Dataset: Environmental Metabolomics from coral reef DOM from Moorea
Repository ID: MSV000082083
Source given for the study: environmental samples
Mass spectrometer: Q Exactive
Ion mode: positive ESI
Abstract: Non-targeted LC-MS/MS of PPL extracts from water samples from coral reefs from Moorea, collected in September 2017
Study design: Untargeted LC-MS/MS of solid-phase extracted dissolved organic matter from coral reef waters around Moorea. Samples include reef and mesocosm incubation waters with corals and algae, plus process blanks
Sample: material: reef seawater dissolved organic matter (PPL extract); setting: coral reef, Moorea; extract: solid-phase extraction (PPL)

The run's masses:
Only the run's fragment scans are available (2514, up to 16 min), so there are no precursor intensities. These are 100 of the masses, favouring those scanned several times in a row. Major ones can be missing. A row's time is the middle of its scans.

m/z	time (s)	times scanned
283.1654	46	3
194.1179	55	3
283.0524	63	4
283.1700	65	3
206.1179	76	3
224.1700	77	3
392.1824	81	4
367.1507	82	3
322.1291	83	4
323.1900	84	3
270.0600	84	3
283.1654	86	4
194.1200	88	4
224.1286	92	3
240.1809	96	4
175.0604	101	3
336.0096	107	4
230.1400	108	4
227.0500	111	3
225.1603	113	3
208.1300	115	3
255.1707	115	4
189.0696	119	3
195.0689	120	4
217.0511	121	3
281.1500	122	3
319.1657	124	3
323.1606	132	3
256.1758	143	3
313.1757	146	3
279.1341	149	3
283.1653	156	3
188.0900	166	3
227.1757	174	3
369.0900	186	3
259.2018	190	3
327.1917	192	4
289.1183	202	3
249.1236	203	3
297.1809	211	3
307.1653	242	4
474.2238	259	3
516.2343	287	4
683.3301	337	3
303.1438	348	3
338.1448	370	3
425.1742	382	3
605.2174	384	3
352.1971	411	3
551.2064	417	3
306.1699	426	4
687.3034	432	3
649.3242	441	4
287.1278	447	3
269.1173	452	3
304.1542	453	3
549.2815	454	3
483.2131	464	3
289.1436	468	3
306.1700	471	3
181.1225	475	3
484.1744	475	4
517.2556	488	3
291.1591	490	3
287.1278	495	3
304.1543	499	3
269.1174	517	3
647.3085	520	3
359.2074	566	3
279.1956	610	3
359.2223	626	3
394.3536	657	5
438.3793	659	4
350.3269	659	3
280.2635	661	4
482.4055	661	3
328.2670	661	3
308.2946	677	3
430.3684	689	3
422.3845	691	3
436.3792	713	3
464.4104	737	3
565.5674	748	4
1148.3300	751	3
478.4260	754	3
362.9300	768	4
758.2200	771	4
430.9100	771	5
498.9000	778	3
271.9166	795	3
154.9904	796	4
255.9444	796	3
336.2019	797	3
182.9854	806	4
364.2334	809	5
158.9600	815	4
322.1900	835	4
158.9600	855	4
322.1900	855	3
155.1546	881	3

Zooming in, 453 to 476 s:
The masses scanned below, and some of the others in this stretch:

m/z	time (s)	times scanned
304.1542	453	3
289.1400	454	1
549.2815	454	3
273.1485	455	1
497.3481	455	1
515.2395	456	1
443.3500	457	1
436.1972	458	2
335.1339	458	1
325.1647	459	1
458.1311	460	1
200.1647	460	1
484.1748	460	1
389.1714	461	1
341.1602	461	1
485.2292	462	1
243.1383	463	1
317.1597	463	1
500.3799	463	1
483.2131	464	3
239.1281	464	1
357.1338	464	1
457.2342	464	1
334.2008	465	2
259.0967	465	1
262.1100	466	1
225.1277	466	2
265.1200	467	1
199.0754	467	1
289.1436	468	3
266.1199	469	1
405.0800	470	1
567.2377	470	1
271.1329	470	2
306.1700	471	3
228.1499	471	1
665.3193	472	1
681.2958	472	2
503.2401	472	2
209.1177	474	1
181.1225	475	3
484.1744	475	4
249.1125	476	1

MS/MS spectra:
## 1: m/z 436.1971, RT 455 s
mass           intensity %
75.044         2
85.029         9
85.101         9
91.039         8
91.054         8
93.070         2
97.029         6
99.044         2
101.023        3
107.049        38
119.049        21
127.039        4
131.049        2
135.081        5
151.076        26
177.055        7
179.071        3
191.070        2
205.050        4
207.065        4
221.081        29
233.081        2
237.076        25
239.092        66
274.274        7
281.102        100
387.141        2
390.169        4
Ion C22H30NO8+, likely [M+NH4]+ of C22H26O8; structure open.

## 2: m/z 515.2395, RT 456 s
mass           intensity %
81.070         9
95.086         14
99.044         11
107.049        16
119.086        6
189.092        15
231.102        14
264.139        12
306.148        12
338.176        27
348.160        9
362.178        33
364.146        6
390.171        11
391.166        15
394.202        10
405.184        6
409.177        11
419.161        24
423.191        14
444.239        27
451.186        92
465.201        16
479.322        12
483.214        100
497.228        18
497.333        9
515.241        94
Composition C27H35N2O8+; not identified further.

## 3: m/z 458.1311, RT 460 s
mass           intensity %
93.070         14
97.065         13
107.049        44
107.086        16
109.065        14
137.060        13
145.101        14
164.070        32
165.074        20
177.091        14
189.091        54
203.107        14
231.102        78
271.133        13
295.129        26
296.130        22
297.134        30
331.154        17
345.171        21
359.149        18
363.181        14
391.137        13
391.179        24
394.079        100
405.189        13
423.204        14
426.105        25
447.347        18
Mass differences fit CH4O to 426.105. Small ions: 145.101 C11H13+, 109.065 C7H9O+, 107.086 C8H11+, 107.049 C7H7O+, 93.070 C7H9+. No confident formula. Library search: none.

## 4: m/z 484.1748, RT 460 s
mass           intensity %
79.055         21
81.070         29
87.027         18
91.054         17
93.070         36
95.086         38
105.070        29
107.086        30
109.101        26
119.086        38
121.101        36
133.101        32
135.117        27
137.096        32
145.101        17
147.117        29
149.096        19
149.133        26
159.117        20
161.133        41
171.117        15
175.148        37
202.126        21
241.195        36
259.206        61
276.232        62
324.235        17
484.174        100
Small ions: 161.133 C12H17+, 121.101 C9H13+, 119.086 C9H11+, 95.086 C7H11+, 93.070 C7H9+. Tentative formulas, best first: C21H30N3O8S+, score 0.28. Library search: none.

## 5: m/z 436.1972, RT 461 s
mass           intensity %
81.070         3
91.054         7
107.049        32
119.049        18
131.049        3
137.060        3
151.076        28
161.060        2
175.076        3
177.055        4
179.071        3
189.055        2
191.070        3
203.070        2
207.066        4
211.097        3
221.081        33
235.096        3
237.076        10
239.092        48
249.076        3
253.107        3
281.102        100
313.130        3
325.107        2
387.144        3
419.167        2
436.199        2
Ion C22H30NO8+, likely [M+NH4]+ of C22H26O8; structure open.

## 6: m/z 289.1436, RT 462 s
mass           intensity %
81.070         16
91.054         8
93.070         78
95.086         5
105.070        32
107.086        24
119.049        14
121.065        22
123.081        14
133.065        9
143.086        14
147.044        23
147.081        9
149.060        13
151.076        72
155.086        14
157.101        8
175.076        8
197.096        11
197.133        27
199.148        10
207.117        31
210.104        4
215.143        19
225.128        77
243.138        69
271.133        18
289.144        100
Composition C17H21O4+; not identified further.

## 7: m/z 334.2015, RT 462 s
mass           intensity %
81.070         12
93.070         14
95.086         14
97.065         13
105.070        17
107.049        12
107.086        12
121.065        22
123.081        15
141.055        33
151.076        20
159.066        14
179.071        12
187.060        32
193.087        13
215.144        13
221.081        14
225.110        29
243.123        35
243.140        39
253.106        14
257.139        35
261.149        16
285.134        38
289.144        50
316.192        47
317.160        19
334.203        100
Composition C19H28NO4+; not identified further.

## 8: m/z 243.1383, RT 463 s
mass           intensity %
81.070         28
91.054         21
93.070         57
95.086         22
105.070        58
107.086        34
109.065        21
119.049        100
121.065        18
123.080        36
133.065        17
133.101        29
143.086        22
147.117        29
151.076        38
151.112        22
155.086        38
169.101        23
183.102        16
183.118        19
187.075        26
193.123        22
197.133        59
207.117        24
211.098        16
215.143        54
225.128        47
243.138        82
Peaks explained: 197.133 C15H17+, 119.049 C8H7O+, 105.070 C8H9+, 93.070 C7H9+. Composition C16H19O2+; not identified further.

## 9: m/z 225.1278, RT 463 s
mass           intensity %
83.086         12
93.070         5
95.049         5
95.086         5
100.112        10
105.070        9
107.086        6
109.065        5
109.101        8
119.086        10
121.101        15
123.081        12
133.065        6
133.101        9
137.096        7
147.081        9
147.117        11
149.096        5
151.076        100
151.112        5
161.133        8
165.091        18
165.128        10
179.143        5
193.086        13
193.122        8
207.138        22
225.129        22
Fragment formulas: 123.081 C8H11O+, 121.101 C9H13+, 83.086 C6H11+. Best ion formula, uncertain: C16H17O+. Some main peaks are unassigned, so the spectrum may be mixed.

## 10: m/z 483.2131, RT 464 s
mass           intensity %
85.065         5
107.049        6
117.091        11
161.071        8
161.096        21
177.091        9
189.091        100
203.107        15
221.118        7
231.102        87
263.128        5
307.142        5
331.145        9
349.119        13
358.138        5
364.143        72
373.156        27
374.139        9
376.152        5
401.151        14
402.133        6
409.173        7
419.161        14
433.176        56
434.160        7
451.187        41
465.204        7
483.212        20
Assigned ions: 433.176 C25H25N2O5+, 231.102 C14H15O3+, 189.091 C12H13O2+. Ion C26H31N2O7+, likely [M+H]+ of C26H30N2O7; structure open.

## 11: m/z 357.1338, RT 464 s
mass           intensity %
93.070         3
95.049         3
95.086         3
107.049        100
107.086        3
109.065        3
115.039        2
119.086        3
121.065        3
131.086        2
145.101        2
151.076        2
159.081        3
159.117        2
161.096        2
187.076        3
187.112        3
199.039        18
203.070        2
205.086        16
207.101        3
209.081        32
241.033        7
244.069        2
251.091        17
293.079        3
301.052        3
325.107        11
Assigned ions: 209.081 C11H13O4+, 199.039 C12H7O3+, 107.049 C7H7O+. Best ion formula, uncertain: C20H21O6+.

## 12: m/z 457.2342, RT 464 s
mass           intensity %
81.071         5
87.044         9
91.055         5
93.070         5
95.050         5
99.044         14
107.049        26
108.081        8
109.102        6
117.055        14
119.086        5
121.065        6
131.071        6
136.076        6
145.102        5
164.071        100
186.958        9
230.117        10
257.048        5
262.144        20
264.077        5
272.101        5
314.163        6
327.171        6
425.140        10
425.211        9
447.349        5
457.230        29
Small ions: 117.055 C5H9O3+, 108.081 C7H10N+, 107.049 C7H7O+, 99.044 C5H7O2+, 87.044 C4H7O2+. Tentative formulas, best first: C25H33N2O6+, score 0.34. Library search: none.

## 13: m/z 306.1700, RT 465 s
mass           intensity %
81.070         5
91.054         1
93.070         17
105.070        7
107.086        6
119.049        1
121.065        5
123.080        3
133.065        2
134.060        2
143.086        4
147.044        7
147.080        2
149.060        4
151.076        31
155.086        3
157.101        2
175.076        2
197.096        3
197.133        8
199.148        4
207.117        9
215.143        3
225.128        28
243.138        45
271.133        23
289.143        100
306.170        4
Ion C17H24NO4+, likely [M+NH4]+ of C17H20O4; structure open.

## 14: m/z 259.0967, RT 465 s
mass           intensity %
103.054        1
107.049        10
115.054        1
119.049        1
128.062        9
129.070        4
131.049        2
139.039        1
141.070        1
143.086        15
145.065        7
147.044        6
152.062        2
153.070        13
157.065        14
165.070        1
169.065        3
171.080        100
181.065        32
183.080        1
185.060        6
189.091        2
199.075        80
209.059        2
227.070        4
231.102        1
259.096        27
Fragment formulas: 199.075 C13H11O2+, 171.080 C12H11O+. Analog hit: Plumericin | CC=C1C(=O)OC23C=CC4C(C(=O)OC)=COC(OC12)C43 | [M+H-H2O]+ | delta -13.9793 | +H2 -O. Ion formula C15H15O4+. The formula is firmer than the structure.

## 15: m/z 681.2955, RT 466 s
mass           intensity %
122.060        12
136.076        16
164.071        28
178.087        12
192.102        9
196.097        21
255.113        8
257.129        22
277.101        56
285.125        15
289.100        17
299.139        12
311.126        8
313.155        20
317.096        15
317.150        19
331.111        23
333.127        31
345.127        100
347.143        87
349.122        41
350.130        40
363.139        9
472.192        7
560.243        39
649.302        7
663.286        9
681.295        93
Small ions: 136.076 C8H10NO+, 122.060 C7H8NO+. Often a marker: 136.076 (tyrosine immonium); isomers are possible. No confident formula. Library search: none.

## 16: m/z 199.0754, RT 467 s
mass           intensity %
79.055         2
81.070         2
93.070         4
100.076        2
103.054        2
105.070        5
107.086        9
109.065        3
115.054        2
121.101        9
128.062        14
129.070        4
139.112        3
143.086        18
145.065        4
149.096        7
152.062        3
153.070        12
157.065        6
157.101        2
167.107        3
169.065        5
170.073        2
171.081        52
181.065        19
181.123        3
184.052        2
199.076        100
Assigned product ions: 181.065 C13H9O+, 171.081 C12H11O+. Composition C13H11O2+; not identified further.

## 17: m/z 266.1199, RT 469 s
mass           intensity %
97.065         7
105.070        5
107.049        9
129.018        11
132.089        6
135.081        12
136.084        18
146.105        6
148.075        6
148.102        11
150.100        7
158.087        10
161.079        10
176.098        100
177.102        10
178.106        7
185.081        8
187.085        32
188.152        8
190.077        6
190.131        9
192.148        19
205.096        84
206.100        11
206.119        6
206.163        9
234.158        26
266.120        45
Small ions: 135.081 C9H11O+, 107.049 C7H7O+, 105.070 C8H9+, 97.065 C6H9O+. No confident formula. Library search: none.

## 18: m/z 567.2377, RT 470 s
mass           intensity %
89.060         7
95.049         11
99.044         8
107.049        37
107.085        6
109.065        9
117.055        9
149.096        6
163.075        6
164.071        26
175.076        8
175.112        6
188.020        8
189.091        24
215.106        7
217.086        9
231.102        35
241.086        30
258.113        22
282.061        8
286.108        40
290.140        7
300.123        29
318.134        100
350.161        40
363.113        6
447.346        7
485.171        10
Small ions: 117.055 C5H9O3+, 109.065 C7H9O+, 107.049 C7H7O+, 99.044 C5H7O2+, 95.049 C6H7O+. Tentative formulas, best first: C27H39N2O9S+, score 0.26. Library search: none.

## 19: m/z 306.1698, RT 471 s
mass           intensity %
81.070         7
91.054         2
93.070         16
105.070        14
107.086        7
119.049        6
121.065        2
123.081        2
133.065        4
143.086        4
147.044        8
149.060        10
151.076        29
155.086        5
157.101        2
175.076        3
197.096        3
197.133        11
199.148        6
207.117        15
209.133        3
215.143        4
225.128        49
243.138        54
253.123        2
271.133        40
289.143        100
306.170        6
Assigned product ions: 289.143 C17H21O4+, 271.133 C17H19O3+, 243.138 C16H19O2+, 225.128 C16H17O+. Ion C17H24NO4+, likely [M+NH4]+ of C17H20O4; structure open.

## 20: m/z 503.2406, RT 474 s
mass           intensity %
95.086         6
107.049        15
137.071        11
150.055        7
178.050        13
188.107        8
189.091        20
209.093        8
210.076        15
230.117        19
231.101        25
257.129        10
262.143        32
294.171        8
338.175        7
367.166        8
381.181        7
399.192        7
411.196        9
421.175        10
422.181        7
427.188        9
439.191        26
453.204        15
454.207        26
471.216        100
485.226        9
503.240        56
Best ion formula, uncertain: C26H35N2O8+.

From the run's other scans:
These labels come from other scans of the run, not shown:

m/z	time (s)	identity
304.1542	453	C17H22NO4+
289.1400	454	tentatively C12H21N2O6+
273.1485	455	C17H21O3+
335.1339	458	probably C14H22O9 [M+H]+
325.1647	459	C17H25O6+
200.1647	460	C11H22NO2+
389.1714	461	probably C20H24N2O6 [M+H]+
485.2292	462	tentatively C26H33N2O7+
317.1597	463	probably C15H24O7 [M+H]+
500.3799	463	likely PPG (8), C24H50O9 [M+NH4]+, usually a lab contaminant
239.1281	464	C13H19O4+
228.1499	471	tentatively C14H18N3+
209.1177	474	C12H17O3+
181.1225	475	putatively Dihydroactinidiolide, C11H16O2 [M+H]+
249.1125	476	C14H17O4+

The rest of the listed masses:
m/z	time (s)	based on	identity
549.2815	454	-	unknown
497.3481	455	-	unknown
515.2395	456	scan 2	C27H35N2O8+
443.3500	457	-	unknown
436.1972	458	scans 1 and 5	probably C22H26O8 [M+NH4]+
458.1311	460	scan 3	unknown
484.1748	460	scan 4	unknown
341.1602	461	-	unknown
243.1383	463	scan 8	C16H19O2+
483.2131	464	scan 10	probably C26H30N2O7 [M+H]+
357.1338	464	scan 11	tentatively C20H21O6+
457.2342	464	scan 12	unknown
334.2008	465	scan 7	C19H28NO4+
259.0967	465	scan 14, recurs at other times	C15H15O4+ (perhaps background, or a peak's tail)
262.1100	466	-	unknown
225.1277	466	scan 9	tentatively C16H17O+ (the spectrum may be mixed)
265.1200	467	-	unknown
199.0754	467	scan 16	C13H11O2+
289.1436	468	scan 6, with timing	probably [M+H]+ of the molecule that gives 306.1700 (C17H20O4)
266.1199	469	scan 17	unknown
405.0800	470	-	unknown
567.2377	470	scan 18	unknown
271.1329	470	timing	probably [M+H-H2O]+ of the molecule that gives 306.1700 (C17H20O4)
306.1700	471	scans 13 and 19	probably C17H20O4 [M+NH4]+
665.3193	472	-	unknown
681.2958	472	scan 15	unknown
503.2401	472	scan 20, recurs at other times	tentatively C26H35N2O8+ (perhaps background, or a peak's tail)
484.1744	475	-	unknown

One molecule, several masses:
- At 471 s, 3 masses probably come from one molecule, C17H20O4: 306.1700 [M+NH4]+, 289.1436 [M+H]+ and 271.1329 [M+H-H2O]+.